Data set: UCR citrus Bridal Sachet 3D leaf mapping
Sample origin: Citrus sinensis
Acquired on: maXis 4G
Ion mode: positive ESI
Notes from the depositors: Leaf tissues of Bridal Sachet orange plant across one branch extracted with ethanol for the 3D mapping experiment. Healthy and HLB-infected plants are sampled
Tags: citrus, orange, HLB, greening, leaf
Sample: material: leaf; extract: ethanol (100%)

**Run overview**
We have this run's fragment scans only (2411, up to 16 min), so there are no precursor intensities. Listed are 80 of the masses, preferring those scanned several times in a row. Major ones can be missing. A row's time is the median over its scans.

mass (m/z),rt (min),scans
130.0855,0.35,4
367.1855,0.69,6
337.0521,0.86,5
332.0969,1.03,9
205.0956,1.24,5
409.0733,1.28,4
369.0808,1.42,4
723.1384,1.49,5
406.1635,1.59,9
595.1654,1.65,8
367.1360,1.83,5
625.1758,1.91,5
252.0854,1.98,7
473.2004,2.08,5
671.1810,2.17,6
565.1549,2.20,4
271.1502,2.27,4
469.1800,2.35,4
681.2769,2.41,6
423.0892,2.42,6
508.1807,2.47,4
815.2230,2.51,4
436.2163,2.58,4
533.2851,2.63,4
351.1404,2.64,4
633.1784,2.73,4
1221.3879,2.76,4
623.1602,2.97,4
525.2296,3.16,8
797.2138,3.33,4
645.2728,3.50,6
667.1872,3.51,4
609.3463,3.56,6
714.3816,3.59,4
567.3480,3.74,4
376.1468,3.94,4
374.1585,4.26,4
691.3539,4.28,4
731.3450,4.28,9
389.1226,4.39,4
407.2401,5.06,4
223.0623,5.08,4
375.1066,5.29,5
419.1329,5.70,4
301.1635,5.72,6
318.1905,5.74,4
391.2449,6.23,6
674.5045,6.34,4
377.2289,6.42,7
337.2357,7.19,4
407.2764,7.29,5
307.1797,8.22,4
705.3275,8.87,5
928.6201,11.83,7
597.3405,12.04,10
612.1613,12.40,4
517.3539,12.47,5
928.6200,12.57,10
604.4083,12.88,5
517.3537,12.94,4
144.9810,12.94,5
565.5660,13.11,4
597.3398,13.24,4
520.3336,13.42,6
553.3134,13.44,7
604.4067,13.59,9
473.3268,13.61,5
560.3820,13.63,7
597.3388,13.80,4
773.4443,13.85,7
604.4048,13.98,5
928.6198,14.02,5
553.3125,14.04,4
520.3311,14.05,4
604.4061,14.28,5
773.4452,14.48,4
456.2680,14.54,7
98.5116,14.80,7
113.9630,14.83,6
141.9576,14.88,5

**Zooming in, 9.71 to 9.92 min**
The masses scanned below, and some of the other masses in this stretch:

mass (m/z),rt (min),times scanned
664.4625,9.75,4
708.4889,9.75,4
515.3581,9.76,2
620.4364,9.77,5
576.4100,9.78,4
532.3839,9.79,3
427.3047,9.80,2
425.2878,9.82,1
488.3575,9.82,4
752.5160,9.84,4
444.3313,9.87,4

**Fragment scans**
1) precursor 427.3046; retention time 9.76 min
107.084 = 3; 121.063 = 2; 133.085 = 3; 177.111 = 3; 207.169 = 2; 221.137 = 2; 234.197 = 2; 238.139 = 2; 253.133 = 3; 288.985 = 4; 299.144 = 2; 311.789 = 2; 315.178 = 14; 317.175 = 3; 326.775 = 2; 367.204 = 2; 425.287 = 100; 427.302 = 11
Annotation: Ion formula probably C24H43O6+. This scan alone may not settle the call.

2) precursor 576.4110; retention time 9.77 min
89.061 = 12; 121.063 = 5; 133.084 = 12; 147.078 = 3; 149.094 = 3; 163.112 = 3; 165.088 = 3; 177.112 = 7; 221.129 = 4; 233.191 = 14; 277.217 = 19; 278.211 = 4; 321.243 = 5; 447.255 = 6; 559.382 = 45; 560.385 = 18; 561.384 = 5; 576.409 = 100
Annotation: [M+NH4]+ of C30H54O9, probably Anapoe-X-114, CC(C)(C)CC(C)(C)c1ccc(OCCOCCOCCOCCOCCOCCOCCOCCO)cc1. Confidence 0.72.
Chance of each structure for C30H54O9 [M+NH4]+: Anapoe-X-114, CC(C)(C)CC(C)(C)c1ccc(OCCOCCOCCOCCOCCOCCOCCOCCO)cc1, p=72%; CCCCCCCCc1ccc(OCCOCCOCCOCCOCCOCCOCCOCCO)cc1, p=4%; none of these, p=24%
Peaks: 89.061 C4H9O2+ (*CCOCCO); 121.063 C8H9O+; 133.084 C6H13O3+ (*CCOCCOCCO); 147.078 C10H11O+; 149.094 C10H13O+; 163.112 C11H15O+; 177.112 C8H17O4+ (*CCOCCOCCOCCO); 233.191 C16H25O+ (*CCOc1ccc(C(C)(C)CC(C)(C)C)cc1); 277.217 C18H29O2+ (*CCOCCOc1ccc(C(C)(C)CC(C)(C)C)cc1); 278.211 C17H28NO2+; 447.255 C22H39O9+ (*c1ccc(OCCOCCOCCOCCOCCOCCOCCOCCO)cc1); 559.382 C30H55O9+ loss of NH3; 576.409 precursor

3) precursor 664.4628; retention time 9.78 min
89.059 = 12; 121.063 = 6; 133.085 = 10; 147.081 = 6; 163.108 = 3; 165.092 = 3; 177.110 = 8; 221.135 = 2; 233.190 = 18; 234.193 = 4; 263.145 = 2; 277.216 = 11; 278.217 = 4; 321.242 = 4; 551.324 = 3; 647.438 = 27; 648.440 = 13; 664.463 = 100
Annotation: Tentatively Oxtoxynol-10, CC(C)(C)CC(C)(C)c1ccc(OCCOCCOCCOCCOCCOCCOCCOCCOCCOCCO)cc1 (C34H62O11, [M+NH4]+). Confidence 0.57. Likely class: Benzene and substituted derivatives.
Chance of each structure for C34H62O11 [M+NH4]+: Oxtoxynol-10, CC(C)(C)CC(C)(C)c1ccc(OCCOCCOCCOCCOCCOCCOCCOCCOCCOCCO)cc1, p=57%; CCCCCCCCc1ccc(OCCOCCOCCOCCOCCOCCOCCOCCOCCOCCO)cc1, p=10%; CCCCCC(C)(C)c1ccc(OCCOCCOCCOCCOCCOCCOCCOCCOCCOCCO)cc1, p=4%; none of these, p=29%
Peaks: 89.059 C4H9O2+; 121.063 C8H9O+; 133.085 C6H13O3+; 147.081 C10H11O+; 233.190 C16H25O+; 277.216 C18H29O2+; 321.242 C20H33O3+; 647.438 C34H63O11+ loss of NH3; 664.463 precursor

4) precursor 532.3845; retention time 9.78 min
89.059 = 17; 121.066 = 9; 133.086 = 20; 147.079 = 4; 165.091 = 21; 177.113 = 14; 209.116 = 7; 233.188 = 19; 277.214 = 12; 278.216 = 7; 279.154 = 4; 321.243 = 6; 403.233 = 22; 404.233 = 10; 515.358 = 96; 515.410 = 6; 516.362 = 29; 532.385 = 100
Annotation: [M+NH4]+ of C28H50O8, probably CC(C)(C)CC(C)(C)c1ccc(OCCOCCOCCOCCOCCOCCOCCO)cc1. Confidence 0.75.
Chance of each structure for C28H50O8 [M+NH4]+: CC(C)(C)CC(C)(C)c1ccc(OCCOCCOCCOCCOCCOCCOCCO)cc1, p=75%; CCCCCC(C)(C)c1ccc(OCCOCCOCCOCCOCCOCCOCCO)cc1, p=4%; none of these, p=21%
Peaks: 147.079 C10H11O+; 165.091 C10H13O2+; 209.116 C12H17O3+; 233.188 C16H25O+ (*CCOc1ccc(C(C)(C)CC(C)(C)C)cc1); 277.214 C18H29O2+ (*CCOCCOc1ccc(C(C)(C)CC(C)(C)C)cc1); 403.233 C20H35O8+ (*c1ccc(OCCOCCOCCOCCOCCOCCOCCO)cc1); 515.358 C28H51O8+ loss of NH3; 532.385 precursor

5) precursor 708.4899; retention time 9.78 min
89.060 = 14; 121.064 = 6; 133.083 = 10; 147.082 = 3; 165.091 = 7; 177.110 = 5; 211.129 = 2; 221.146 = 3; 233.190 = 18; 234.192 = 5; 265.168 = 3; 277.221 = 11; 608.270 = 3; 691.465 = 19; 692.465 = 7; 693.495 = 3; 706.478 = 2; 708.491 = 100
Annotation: Ion formula probably C36H70NO12+. Confidence 0.58.
Peaks: 89.060 C4H9O2+; 121.064 C8H9O+; 165.091 C10H13O2+; 177.110 C8H17O4+; 233.190 C16H25O+; 691.465 C36H67O12+ loss of NH3; 708.491 precursor

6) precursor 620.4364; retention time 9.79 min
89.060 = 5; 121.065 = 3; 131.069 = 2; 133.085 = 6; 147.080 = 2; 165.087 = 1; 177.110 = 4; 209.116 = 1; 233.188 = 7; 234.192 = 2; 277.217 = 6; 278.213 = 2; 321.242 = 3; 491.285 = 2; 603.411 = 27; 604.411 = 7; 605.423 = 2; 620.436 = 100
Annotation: Tentatively Igepal CA, CC(C)(C)CC(C)(C)c1ccc(OCCOCCOCCOCCOCCOCCOCCOCCOCCO)cc1 (C32H58O10, [M+NH4]+). Confidence 0.58. Likely class: Benzene and substituted derivatives.
Chance of each structure for C32H58O10 [M+NH4]+: Igepal CA, CC(C)(C)CC(C)(C)c1ccc(OCCOCCOCCOCCOCCOCCOCCOCCOCCO)cc1, p=58%; CCCCCCCCc1ccc(OCCOCCOCCOCCOCCOCCOCCOCCOCCO)cc1, p=13%; none of these, p=29%
Peaks: 89.060 C4H9O2+; 121.065 C8H9O+; 131.069 C6H11O3+; 133.085 C6H13O3+; 147.080 C10H11O+; 177.110 C8H17O4+; 209.116 C12H17O3+; 233.188 C16H25O+; 277.217 C18H29O2+; 278.213 C17H28NO2+; 321.242 C20H33O3+; 491.285 C24H43O10+; 603.411 C32H59O10+ loss of NH3; 620.436 precursor

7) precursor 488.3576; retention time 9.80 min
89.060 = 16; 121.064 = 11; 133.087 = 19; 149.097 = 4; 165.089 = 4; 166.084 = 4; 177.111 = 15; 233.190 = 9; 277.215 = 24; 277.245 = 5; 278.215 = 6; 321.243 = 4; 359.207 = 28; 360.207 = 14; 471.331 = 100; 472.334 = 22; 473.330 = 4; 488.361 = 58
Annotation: [M+NH4]+ of C26H46O7, probably CC(C)(C)CC(C)(C)c1ccc(OCCOCCOCCOCCOCCOCCO)cc1. Confidence 0.74. Likely class: Benzene and substituted derivatives.
Chance of each structure for C26H46O7 [M+NH4]+: CC(C)(C)CC(C)(C)c1ccc(OCCOCCOCCOCCOCCOCCO)cc1, p=74%; none of these, p=26%
Peaks: 121.064 C8H9O+; 165.089 C10H13O2+; 166.084 C9H12NO2+; 233.190 C16H25O+ (*CCOc1ccc(C(C)(C)CC(C)(C)C)cc1); 359.207 C18H31O7+ (*c1ccc(OCCOCCOCCOCCOCCOCCO)cc1); 471.331 C26H47O7+ loss of NH3; 488.361 precursor

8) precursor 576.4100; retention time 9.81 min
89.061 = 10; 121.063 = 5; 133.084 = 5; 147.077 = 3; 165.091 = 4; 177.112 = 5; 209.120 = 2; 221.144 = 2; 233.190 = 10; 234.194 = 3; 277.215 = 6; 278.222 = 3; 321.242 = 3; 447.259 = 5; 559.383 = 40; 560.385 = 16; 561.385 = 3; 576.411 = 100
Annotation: [M+NH4]+ of C30H54O9, probably Anapoe-X-114, CC(C)(C)CC(C)(C)c1ccc(OCCOCCOCCOCCOCCOCCOCCOCCO)cc1. Confidence 0.74.
Chance of each structure for C30H54O9 [M+NH4]+: Anapoe-X-114, CC(C)(C)CC(C)(C)c1ccc(OCCOCCOCCOCCOCCOCCOCCOCCO)cc1, p=74%; CCCCCCCCc1ccc(OCCOCCOCCOCCOCCOCCOCCOCCO)cc1, p=4%; none of these, p=22%
Peaks: 89.061 C4H9O2+ (*CCOCCO); 121.063 C8H9O+; 133.084 C6H13O3+ (*CCOCCOCCO); 165.091 C10H13O2+; 177.112 C8H17O4+ (*CCOCCOCCOCCO); 233.190 C16H25O+ (*CCOc1ccc(C(C)(C)CC(C)(C)C)cc1); 277.215 C18H29O2+ (*CCOCCOc1ccc(C(C)(C)CC(C)(C)C)cc1); 447.259 C22H39O9+ (*c1ccc(OCCOCCOCCOCCOCCOCCOCCOCCO)cc1); 559.383 C30H55O9+ loss of NH3; 576.411 precursor

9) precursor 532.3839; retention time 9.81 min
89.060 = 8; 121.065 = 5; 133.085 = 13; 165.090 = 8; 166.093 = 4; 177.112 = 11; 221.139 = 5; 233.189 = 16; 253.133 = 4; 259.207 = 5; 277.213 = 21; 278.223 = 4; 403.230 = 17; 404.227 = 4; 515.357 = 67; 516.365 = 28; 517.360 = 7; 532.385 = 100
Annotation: [M+NH4]+ of C28H50O8, probably CC(C)(C)CC(C)(C)c1ccc(OCCOCCOCCOCCOCCOCCOCCO)cc1. Confidence 0.74. Likely class: Benzene and substituted derivatives.
Chance of each structure for C28H50O8 [M+NH4]+: CC(C)(C)CC(C)(C)c1ccc(OCCOCCOCCOCCOCCOCCOCCO)cc1, p=74%; CCCCCC(C)(C)c1ccc(OCCOCCOCCOCCOCCOCCOCCO)cc1, p=4%; none of these, p=22%
Peaks: 121.065 C8H9O+; 165.090 C10H13O2+; 233.189 C16H25O+ (*CCOc1ccc(C(C)(C)CC(C)(C)C)cc1); 259.207 C18H27O+; 277.213 C18H29O2+ (*CCOCCOc1ccc(C(C)(C)CC(C)(C)C)cc1); 403.230 C20H35O8+ (*c1ccc(OCCOCCOCCOCCOCCOCCOCCO)cc1); 404.227 C19H34NO8+; 515.357 C28H51O8+ loss of NH3; 532.385 precursor

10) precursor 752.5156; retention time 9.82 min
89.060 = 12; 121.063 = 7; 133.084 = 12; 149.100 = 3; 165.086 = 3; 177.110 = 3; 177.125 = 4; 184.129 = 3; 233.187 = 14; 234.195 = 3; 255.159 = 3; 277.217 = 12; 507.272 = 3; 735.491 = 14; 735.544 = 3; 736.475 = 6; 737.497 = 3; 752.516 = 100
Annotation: Ion formula probably C38H74NO13+. Confidence 0.83.
Peaks: 89.060 C4H9O2+; 121.063 C8H9O+; 133.084 C6H13O3+; 177.110 C8H17O4+; 233.187 C16H25O+; 255.159 C14H23O4+; 277.217 C18H29O2+; 735.491 C38H71O13+ loss of NH3; 736.475 C37H70NO13+ loss of CH4; 752.516 precursor

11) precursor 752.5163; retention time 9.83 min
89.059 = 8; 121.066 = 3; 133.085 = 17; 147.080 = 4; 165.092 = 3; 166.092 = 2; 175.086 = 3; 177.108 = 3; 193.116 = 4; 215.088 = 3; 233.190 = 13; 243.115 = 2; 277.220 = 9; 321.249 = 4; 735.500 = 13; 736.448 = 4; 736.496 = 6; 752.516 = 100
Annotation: Ion formula probably C38H74NO13+. This scan alone may not settle the call. Confidence 0.87.
Peaks: 89.059 C4H9O2+; 133.085 C6H13O3+; 147.080 C10H11O+; 233.190 C16H25O+; 243.115 C19H15+; 752.516 precursor

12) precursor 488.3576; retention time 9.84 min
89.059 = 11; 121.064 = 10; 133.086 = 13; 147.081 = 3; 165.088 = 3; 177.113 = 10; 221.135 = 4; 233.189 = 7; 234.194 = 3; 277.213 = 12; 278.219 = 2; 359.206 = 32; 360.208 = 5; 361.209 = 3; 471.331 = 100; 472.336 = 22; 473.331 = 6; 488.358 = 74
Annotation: [M+NH4]+ of C26H46O7, probably CC(C)(C)CC(C)(C)c1ccc(OCCOCCOCCOCCOCCOCCO)cc1. Confidence 0.75. Likely class: Benzene and substituted derivatives.
Chance of each structure for C26H46O7 [M+NH4]+: CC(C)(C)CC(C)(C)c1ccc(OCCOCCOCCOCCOCCOCCO)cc1, p=75%; none of these, p=25%
Peaks: 121.064 C8H9O+; 221.135 C10H21O5+ (*CCOCCOCCOCCOCCO); 233.189 C16H25O+ (*CCOc1ccc(C(C)(C)CC(C)(C)C)cc1); 359.206 C18H31O7+ (*c1ccc(OCCOCCOCCOCCOCCOCCO)cc1); 471.331 C26H47O7+ loss of NH3; 488.358 precursor

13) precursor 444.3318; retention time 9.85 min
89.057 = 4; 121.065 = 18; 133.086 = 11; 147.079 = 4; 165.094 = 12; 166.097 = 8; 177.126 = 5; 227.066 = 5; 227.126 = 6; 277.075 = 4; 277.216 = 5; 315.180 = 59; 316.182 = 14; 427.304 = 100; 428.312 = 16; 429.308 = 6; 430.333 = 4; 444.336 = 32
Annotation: [M+NH4]+ of C24H42O6, probably CC(C)(C)CC(C)(C)c1ccc(OCCOCCOCCOCCOCCO)cc1. Confidence 0.72.
Chance of each structure for C24H42O6 [M+NH4]+: CC(C)(C)CC(C)(C)c1ccc(OCCOCCOCCOCCOCCO)cc1, p=72%; CCCCCC(C)(C)c1ccc(OCCOCCOCCOCCOCCO)cc1, p=5%; none of these, p=23%
Peaks: 121.065 C8H9O+; 147.079 C10H11O+; 177.126 C12H17O+; 227.126 C12H19O4+; 315.180 C16H27O6+ (*c1ccc(OCCOCCOCCOCCOCCO)cc1); 427.304 C24H43O6+ loss of NH3

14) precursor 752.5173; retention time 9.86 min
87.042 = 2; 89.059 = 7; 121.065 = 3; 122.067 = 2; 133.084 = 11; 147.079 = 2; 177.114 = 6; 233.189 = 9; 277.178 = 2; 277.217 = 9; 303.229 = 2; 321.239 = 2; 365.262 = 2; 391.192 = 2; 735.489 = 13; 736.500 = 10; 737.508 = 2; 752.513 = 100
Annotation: Ion formula probably C38H74NO13+. This scan alone may not settle the call. Confidence 0.79.
Chance of each structure for C38H70O13 [M+NH4]+: CCCCCCCCc1ccc(OCCOCCOCCOCCOCCOCCOCCOCCOCCOCCOCCOCCO)cc1, p=10%; CCCCCCCCOCCOCCOCCOCCOCCOCCOCCOCCOCCOCCOCCOCCOc1ccccc1, p=3%; none of these, p=87%
Peaks: 89.059 C4H9O2+; 121.065 C8H9O+; 133.084 C6H13O3+; 147.079 C10H11O+; 233.189 C16H25O+; 277.178 C17H25O3+; 277.217 C18H29O2+; 303.229 C20H31O2+; 321.239 C20H33O3+; 735.489 C38H71O13+ loss of NH3; 752.513 precursor

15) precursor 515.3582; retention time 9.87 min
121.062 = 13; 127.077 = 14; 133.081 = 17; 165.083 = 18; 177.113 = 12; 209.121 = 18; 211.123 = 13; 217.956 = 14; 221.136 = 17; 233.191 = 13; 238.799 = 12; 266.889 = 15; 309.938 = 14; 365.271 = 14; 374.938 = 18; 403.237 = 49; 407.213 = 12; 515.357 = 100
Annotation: Ion formula probably C28H51O8+. This scan alone may not settle the call. Much of the strong signal is not assigned to this ion.

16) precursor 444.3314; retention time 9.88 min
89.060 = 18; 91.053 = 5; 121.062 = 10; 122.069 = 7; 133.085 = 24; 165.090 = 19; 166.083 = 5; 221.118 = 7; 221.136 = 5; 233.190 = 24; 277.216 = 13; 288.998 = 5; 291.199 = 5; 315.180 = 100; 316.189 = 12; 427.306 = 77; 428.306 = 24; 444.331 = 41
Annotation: [M+NH4]+ of C24H42O6, probably CC(C)(C)CC(C)(C)c1ccc(OCCOCCOCCOCCOCCO)cc1. Confidence 0.72.
Chance of each structure for C24H42O6 [M+NH4]+: CC(C)(C)CC(C)(C)c1ccc(OCCOCCOCCOCCOCCO)cc1, p=72%; CCCCCC(C)(C)c1ccc(OCCOCCOCCOCCOCCO)cc1, p=5%; none of these, p=23%
Peaks: 91.053 C7H7+; 165.090 C10H13O2+; 233.190 C16H25O+ (*CCOc1ccc(C(C)(C)CC(C)(C)C)cc1); 315.180 C16H27O6+ (*c1ccc(OCCOCCOCCOCCOCCO)cc1); 427.306 C24H43O6+ loss of NH3; 444.331 precursor

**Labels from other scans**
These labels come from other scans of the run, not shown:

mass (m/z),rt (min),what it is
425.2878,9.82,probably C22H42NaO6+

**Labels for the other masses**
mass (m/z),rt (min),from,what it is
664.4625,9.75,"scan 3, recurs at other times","tentatively Oxtoxynol-10, C34H62O11 [M+NH4]+, usually a lab contaminant (perhaps background, or a peak's tail)"
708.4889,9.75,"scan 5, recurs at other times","tentatively C36H70NO12+ (perhaps background, or a peak's tail)"
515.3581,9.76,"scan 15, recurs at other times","tentatively C28H51O8+ (the spectrum may be mixed) (perhaps background, or a peak's tail)"
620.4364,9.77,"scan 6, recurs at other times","tentatively Igepal CA, C32H58O10 [M+NH4]+, usually a lab contaminant (perhaps background, or a peak's tail)"
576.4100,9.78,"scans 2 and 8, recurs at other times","likely Anapoe-X-114, C30H54O9 [M+NH4]+, usually a lab contaminant (perhaps background, or a peak's tail)"
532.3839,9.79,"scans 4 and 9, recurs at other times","likely CC(C)(C)CC(C)(C)c1ccc(OCCOCCOCCOCCOCCOCCOCCO)cc1, C28H50O8 [M+NH4]+, usually a lab contaminant (perhaps background, or a peak's tail)"
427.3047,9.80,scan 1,tentatively C24H43O6+
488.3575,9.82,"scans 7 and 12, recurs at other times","likely CC(C)(C)CC(C)(C)c1ccc(OCCOCCOCCOCCOCCOCCO)cc1, C26H46O7 [M+NH4]+, usually a lab contaminant (perhaps background, or a peak's tail)"
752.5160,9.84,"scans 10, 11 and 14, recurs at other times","tentatively C38H74NO13+ (perhaps background, or a peak's tail)"
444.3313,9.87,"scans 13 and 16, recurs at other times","likely CC(C)(C)CC(C)(C)c1ccc(OCCOCCOCCOCCOCCO)cc1, C24H42O6 [M+NH4]+, usually a lab contaminant (perhaps background, or a peak's tail)"